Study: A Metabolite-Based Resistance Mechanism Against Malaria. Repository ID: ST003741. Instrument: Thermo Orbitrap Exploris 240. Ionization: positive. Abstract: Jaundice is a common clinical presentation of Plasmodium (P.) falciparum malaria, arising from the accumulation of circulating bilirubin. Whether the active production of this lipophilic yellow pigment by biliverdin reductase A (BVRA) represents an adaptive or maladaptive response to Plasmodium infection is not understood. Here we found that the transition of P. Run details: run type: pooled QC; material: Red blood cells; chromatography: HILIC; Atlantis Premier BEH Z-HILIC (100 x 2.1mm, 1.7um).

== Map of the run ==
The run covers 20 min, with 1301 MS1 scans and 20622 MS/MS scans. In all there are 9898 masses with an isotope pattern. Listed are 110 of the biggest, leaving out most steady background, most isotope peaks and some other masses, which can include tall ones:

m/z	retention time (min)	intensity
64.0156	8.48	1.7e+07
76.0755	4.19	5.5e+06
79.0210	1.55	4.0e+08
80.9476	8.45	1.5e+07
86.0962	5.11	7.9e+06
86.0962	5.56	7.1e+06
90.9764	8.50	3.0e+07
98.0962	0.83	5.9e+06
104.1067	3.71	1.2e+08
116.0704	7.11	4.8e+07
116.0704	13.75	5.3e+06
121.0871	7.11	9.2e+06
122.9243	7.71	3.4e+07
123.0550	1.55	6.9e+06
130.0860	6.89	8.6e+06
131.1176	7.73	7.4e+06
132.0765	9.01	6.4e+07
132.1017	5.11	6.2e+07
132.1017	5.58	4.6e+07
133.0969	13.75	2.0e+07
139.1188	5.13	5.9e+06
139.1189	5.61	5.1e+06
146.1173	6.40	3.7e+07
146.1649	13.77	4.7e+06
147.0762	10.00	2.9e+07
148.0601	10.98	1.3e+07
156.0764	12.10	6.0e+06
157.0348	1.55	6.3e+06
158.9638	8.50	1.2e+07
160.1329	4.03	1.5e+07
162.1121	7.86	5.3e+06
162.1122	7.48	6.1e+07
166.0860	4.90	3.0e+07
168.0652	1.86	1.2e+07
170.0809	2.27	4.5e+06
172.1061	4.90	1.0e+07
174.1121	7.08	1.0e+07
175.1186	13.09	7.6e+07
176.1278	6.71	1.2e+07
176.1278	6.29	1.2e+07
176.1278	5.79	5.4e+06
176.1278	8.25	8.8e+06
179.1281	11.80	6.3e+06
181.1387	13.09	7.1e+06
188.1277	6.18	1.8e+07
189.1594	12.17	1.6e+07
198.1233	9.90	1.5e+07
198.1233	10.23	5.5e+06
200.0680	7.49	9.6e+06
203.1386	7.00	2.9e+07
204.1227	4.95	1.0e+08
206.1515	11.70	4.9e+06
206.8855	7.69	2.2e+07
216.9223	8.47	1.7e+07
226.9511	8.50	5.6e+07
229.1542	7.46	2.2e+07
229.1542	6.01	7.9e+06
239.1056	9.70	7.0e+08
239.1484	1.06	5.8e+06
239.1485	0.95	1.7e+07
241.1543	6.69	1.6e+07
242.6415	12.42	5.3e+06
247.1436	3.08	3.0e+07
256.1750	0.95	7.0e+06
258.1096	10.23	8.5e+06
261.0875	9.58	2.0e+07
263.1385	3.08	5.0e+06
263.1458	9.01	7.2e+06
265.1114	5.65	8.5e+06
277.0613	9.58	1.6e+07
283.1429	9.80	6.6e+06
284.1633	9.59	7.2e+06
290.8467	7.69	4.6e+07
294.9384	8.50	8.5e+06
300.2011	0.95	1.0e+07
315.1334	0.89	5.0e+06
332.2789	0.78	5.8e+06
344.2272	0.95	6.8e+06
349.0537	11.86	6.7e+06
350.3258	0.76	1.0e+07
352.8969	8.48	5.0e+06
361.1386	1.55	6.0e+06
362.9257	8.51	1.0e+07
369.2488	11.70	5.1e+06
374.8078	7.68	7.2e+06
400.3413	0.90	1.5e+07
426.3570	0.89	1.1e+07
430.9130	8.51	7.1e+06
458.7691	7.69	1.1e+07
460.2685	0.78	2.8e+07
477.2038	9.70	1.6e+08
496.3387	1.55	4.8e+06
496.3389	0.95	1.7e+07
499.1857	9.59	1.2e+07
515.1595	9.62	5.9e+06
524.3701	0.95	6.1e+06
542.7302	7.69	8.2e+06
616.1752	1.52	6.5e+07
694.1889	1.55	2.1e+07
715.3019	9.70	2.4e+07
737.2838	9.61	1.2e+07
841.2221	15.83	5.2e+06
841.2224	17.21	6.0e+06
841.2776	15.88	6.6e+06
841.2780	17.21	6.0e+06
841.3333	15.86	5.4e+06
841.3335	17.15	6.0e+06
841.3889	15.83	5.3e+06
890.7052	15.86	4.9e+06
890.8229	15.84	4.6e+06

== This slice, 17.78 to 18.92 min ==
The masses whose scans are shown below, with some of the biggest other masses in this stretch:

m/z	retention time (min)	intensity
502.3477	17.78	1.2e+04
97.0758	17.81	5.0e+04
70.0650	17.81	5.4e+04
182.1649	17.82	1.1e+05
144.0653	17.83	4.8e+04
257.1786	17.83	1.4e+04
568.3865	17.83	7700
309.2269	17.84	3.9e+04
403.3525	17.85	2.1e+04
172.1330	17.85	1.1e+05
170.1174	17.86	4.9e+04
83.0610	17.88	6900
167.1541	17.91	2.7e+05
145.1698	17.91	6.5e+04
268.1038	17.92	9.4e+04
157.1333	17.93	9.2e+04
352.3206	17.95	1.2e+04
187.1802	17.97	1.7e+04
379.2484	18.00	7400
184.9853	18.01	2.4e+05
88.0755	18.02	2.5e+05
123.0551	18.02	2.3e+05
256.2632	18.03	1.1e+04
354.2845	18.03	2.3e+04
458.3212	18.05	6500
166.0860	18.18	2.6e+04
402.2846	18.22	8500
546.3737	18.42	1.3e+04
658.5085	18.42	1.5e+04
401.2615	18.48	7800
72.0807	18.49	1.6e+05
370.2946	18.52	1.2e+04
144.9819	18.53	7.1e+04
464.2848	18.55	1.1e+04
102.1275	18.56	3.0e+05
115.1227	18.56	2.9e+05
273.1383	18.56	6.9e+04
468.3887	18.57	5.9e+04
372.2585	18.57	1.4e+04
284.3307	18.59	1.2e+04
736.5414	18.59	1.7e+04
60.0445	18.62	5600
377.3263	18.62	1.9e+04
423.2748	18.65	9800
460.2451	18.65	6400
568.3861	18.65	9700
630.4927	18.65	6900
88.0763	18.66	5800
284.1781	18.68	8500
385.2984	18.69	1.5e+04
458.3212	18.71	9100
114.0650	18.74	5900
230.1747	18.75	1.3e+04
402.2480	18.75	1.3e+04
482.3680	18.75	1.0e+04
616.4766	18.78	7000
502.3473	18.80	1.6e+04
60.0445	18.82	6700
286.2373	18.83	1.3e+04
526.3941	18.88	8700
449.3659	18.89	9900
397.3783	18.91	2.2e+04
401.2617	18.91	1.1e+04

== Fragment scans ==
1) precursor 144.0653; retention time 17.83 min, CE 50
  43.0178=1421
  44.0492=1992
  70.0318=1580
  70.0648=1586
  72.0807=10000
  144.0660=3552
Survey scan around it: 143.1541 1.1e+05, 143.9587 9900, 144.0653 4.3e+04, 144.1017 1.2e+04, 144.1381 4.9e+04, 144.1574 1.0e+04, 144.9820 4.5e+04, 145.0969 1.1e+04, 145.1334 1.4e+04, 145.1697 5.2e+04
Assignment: Tentatively Trimethadione, CN1C(=O)OC(C)(C)C1=O (C6H9NO3, [M+H]+). (p = 0.51) The spectrum may be mixed.
Peaks: 43.0178 C2H3O+ | 44.0492 C2H6N+ | 70.0648 C4H8N+ | 72.0807 C4H10N+ | 144.0660 C6H10NO3+ precursor
Ranked candidates for C6H9NO3 [M+H]+: Trimethadione, CN1C(=O)OC(C)(C)C1=O, p=51% | 3-amino-3,4-dimethyloxolane-2,5-dione, CC1C(=O)OC(=O)C1(C)N, p=5% | (4-oxoazetidin-2-yl) propanoate, CCC(=O)OC1CC(=O)N1, p=4% | something else, p=40%

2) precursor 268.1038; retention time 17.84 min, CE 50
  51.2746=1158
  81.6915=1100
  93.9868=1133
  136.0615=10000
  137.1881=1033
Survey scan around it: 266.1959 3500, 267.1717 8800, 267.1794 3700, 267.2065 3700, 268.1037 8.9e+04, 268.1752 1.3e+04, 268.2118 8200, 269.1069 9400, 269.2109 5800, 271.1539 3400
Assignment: Ion formula probably C10H14N5O4+. A better scan would help confirm this. (p = 0.90).
Peaks: 136.0615 C5H6N5+
Ranked candidates for C10H13N5O4 [M+H]+: 2-(hydroxymethyl)-5-(2-imino-1H-purin-9-yl)oxolane-3,4-diol, N=c1nc2c(c[nH]1)ncn2C1OC(CO)C(O)C1O, p=13% | Adenosine, Nc1ncnc2c1ncn2C1OC(CO)C(O)C1O, p=5% | 2-(6-aminopurin-9-yl)oxane-3,4,5-triol, Nc1ncnc2c1ncn2C1OCC(O)C(O)C1O, p=3% | something else, p=79%

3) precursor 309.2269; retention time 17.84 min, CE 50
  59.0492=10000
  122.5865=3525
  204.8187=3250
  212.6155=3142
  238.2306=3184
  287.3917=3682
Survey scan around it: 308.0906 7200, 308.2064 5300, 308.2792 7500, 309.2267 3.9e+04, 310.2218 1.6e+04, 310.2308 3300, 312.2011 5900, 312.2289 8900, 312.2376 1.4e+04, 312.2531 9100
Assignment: Ion formula probably C15H33O6+. Some main peaks are unassigned, so the spectrum may be mixed.

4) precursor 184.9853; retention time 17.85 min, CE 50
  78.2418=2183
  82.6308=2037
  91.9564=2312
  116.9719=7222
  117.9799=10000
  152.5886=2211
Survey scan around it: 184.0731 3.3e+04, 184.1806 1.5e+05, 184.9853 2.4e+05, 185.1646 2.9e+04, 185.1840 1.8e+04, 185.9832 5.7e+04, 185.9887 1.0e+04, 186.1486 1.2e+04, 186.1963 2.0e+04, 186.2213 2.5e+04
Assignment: Reads as inorganic or metal-containing ion. A better scan would help confirm this. (p = 0.78)

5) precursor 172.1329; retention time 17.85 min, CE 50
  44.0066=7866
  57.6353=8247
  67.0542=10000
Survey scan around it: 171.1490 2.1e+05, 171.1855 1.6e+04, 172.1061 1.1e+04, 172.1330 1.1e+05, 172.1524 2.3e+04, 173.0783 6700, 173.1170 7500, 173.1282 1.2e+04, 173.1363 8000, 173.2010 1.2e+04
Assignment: Ion formula C9H18NO2+; adduct and structure open. A better scan would help confirm this. Some main peaks are unassigned, so the spectrum may be mixed.

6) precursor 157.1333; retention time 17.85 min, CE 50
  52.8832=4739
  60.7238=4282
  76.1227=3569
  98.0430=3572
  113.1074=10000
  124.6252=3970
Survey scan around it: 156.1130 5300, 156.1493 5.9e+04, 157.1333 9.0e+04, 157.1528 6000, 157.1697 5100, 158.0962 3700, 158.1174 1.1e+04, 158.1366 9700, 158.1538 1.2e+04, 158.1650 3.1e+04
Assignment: Ion formula C8H17N2O+; adduct and structure open. A better scan would help confirm this. Some main peaks are unassigned, so the spectrum may be mixed.

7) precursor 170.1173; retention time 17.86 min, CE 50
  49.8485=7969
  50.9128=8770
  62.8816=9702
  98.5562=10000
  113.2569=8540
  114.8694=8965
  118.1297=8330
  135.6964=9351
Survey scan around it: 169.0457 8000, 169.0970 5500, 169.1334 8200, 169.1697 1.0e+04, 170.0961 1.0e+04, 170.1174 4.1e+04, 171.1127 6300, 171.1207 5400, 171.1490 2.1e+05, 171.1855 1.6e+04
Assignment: Ion formula probably C9H16NO2+. Some main peaks are unassigned, so the spectrum may be mixed.

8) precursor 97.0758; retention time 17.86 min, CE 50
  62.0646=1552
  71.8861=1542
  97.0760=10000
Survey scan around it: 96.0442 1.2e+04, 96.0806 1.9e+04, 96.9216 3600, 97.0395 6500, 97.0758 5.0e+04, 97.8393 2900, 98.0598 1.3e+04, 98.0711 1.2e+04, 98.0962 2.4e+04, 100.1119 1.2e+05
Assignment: Ion formula probably C5H9N2+. May be an in-source fragment.

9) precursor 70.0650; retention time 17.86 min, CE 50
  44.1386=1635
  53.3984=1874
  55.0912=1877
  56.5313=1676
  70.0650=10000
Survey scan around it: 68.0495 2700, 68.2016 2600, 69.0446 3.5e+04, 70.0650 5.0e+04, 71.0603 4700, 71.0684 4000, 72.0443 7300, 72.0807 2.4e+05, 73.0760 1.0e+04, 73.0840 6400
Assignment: Ion formula probably C4H8N+. May be an in-source fragment.

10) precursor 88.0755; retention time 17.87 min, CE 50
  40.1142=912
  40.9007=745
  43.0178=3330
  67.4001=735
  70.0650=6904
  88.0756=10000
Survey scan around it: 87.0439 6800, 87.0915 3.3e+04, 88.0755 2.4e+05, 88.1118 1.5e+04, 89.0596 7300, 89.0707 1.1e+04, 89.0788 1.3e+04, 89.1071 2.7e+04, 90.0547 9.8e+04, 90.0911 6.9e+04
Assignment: C4H10NO+; most likely C4H9NO as [M+H]+. No structure assigned. (p = 0.88).
Peaks: 43.0178 C2H3O+ | 70.0650 C4H8N+ | 88.0756 C4H10NO+ precursor
Ranked candidates for C4H9NO [M+H]+: Dimethylacetamide, CC(=O)N(C)C, p=12% | 3-aminobutan-2-one, CC(=O)C(C)N, p=7% | pyrrolidin-3-ol, OC1CCNC1, p=4% | 2-(1-Aziridinyl)ethanol, OCCN1CC1, p=3% | something else, p=74%

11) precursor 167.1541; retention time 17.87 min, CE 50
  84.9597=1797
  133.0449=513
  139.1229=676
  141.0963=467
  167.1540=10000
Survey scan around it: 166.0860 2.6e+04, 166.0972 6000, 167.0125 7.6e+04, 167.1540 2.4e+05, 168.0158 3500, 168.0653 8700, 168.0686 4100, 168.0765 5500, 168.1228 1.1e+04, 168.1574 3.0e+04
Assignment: Ion formula probably C10H19N2+. A better scan would help confirm this.

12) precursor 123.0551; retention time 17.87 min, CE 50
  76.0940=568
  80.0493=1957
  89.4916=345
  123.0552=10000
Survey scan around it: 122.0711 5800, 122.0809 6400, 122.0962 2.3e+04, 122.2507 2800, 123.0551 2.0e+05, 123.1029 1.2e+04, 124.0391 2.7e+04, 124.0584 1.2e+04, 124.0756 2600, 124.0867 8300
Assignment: C6H7N2O+; most likely C6H6N2O as [M+H]+. No structure assigned. A better scan would help confirm this. (p = 0.80).
Peaks: 80.0493 C5H6N+ | 123.0552 C6H7N2O+ precursor
Ranked candidates for C6H6N2O [M+H]+: Nicotinamide, NC(=O)c1cccnc1, p=47% | Isonicotinamide, NC(=O)c1ccncc1, p=10% | something else, p=43%

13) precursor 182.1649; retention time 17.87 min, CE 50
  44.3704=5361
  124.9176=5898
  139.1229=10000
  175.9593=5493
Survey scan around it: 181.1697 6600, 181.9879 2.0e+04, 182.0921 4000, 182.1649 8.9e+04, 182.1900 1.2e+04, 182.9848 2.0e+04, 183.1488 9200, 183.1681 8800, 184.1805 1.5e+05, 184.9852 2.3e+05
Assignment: Ion formula probably C10H20N3+. Some main peaks are unassigned, so the spectrum may be mixed.

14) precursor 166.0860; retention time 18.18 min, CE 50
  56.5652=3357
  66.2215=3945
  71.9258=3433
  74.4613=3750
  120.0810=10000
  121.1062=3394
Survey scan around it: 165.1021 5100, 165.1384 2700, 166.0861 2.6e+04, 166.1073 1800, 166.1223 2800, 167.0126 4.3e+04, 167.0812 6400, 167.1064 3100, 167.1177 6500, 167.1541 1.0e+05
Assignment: C9H12NO2+; most likely C9H11NO2 as [M+H]+. No structure assigned. Some main peaks are unassigned, so the spectrum may be mixed.

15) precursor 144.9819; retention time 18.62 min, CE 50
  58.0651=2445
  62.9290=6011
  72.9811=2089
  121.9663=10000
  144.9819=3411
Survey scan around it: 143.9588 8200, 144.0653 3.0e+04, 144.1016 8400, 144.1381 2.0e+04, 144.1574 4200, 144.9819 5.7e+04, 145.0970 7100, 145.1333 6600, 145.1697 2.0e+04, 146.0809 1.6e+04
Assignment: Reads as inorganic or metal-containing ion. (p = 0.65)

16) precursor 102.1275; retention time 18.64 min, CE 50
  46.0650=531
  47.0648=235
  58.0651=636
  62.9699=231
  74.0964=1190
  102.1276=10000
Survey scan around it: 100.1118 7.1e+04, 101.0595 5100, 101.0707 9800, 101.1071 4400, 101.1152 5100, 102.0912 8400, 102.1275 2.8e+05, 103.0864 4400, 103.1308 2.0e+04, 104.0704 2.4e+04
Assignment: Likely Triethylamine, CCN(CC)CC (C6H15N, [M+H]+). (p = 0.70). Likely class: Organonitrogen compounds.
Peaks: 46.0650 C2H8N+ | 58.0651 C3H8N+ | 74.0964 C4H12N+ | 102.1276 C6H16N+ precursor
Ranked candidates for C6H15N [M+H]+: Triethylamine, CCN(CC)CC, p=70% | something else, p=30%

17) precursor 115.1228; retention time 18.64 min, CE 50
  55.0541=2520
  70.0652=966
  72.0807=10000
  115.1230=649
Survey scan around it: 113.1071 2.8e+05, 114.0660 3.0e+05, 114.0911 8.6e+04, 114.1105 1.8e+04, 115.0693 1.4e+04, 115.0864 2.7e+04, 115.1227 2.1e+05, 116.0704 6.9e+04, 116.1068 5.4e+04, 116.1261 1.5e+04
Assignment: C6H15N2+; most likely C6H14N2 as [M+H]+. No structure assigned. (p = 0.74).
Peaks: 55.0541 C4H7+ | 70.0652 C4H8N+ | 72.0807 C4H10N+ | 115.1230 C6H15N2+ precursor
Ranked candidates for C6H14N2 [M+H]+: 2,4,5-trimethylimidazolidine, CC1NC(C)C(C)N1, p=5% | 2-methyl-1,3-diazepane, CC1NCCCCN1, p=4% | N'-ethenylbutane-1,4-diamine, C=CNCCCCN, p=4% | 2-(aziridin-1-yl)-2-methylpropan-1-amine, CC(C)(CN)N1CC1, p=3% | something else, p=84%

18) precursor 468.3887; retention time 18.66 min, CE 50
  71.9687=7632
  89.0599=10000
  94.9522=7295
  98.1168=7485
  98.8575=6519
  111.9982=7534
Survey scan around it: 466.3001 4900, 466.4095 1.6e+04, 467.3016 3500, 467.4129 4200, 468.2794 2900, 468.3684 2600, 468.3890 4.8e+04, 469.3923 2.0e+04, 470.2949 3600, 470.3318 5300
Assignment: Ion formula probably C24H54NO7+. A better scan would help confirm this. Some main peaks are unassigned, so the spectrum may be mixed.

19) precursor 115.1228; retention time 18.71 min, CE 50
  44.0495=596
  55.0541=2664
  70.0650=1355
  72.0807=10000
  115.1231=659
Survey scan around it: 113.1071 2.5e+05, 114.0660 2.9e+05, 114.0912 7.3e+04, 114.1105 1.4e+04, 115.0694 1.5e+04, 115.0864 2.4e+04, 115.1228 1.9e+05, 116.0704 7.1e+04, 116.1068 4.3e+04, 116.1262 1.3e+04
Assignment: C6H15N2+; most likely C6H14N2 as [M+H]+. No structure assigned. (p = 0.74).
Peaks: 44.0495 C2H6N+ | 55.0541 C4H7+ | 70.0650 C4H8N+ | 72.0807 C4H10N+ | 115.1231 C6H15N2+ precursor
Ranked candidates for C6H14N2 [M+H]+: 2,4,5-trimethylimidazolidine, CC1NC(C)C(C)N1, p=5% | 2-methyl-1,3-diazepane, CC1NCCCCN1, p=4% | N'-ethenylbutane-1,4-diamine, C=CNCCCCN, p=4% | 2-(aziridin-1-yl)-2-methylpropan-1-amine, CC(C)(CN)N1CC1, p=3% | something else, p=84%

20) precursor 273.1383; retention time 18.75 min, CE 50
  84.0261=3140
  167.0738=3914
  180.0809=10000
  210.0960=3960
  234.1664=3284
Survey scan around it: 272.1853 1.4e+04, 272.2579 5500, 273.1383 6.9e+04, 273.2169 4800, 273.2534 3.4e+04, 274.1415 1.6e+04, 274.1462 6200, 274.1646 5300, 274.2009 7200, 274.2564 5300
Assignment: Ion formula probably C19H17N2+. A better scan would help confirm this.

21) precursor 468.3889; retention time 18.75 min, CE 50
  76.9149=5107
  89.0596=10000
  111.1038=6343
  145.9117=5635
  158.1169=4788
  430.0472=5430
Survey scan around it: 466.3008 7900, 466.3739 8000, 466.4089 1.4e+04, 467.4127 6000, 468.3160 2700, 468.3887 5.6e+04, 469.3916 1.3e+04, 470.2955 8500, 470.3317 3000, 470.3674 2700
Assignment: Ion formula probably C24H54NO7+. A better scan would help confirm this. (p = 0.70).
Peaks: 158.1169 C8H16NO2+

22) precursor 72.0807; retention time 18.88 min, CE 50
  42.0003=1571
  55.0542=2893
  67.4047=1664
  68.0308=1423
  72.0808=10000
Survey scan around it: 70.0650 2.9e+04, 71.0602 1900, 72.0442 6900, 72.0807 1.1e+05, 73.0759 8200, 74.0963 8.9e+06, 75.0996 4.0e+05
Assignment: Ion formula C4H10N+; adduct and structure open.

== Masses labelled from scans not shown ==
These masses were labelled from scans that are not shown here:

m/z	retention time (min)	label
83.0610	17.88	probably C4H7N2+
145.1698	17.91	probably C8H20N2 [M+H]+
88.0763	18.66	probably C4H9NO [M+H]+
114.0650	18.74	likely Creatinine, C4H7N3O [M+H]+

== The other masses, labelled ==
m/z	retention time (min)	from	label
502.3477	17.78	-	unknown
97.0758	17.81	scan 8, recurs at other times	tentatively C5H9N2+ (perhaps background, or a peak's tail)
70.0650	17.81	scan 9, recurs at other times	tentatively C4H8N+ (perhaps background, or a peak's tail)
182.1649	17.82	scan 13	tentatively C10H20N3+ (the spectrum may be mixed)
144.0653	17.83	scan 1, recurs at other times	tentatively Trimethadione, C6H9NO3 [M+H]+ (the spectrum may be mixed) (perhaps background, or a peak's tail)
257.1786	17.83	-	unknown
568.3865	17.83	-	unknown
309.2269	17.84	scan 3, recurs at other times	tentatively C15H33O6+ (the spectrum may be mixed) (perhaps background, or a peak's tail)
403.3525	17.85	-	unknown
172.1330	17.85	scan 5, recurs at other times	probably C9H18NO2+ (the spectrum may be mixed) (perhaps background, or a peak's tail)
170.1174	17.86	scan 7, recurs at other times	tentatively C9H16NO2+ (the spectrum may be mixed) (perhaps background, or a peak's tail)
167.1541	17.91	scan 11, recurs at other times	tentatively C10H19N2+ (perhaps background, or a peak's tail)
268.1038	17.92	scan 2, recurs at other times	tentatively C10H14N5O4+ (perhaps background, or a peak's tail)
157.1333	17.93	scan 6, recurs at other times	probably C8H17N2O+ (the spectrum may be mixed) (perhaps background, or a peak's tail)
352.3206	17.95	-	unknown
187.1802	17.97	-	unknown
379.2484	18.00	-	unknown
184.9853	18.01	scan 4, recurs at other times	probably an inorganic or metal-containing ion (perhaps background, or a peak's tail)
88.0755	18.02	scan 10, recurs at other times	probably C4H9NO [M+H]+ (perhaps background, or a peak's tail)
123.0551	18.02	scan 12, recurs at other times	probably C6H6N2O [M+H]+ (perhaps background, or a peak's tail)
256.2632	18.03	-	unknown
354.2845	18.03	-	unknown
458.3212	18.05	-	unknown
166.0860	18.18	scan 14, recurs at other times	probably C9H11NO2 [M+H]+ (the spectrum may be mixed) (perhaps background, or a peak's tail)
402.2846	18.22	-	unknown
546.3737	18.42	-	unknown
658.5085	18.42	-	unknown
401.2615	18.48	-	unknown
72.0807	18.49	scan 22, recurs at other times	probably C4H10N+ (perhaps background, or a peak's tail)
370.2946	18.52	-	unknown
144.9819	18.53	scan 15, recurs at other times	probably an inorganic or metal-containing ion (perhaps background, or a peak's tail)
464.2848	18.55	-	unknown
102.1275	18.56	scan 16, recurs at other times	likely Triethylamine, C6H15N [M+H]+, usually a lab contaminant (perhaps background, or a peak's tail)
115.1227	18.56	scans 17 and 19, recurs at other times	probably C6H14N2 [M+H]+ (perhaps background, or a peak's tail)
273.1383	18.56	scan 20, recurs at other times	tentatively C19H17N2+ (perhaps background, or a peak's tail)
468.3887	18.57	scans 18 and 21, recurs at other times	tentatively C24H54NO7+ (the spectrum may be mixed) (perhaps background, or a peak's tail)
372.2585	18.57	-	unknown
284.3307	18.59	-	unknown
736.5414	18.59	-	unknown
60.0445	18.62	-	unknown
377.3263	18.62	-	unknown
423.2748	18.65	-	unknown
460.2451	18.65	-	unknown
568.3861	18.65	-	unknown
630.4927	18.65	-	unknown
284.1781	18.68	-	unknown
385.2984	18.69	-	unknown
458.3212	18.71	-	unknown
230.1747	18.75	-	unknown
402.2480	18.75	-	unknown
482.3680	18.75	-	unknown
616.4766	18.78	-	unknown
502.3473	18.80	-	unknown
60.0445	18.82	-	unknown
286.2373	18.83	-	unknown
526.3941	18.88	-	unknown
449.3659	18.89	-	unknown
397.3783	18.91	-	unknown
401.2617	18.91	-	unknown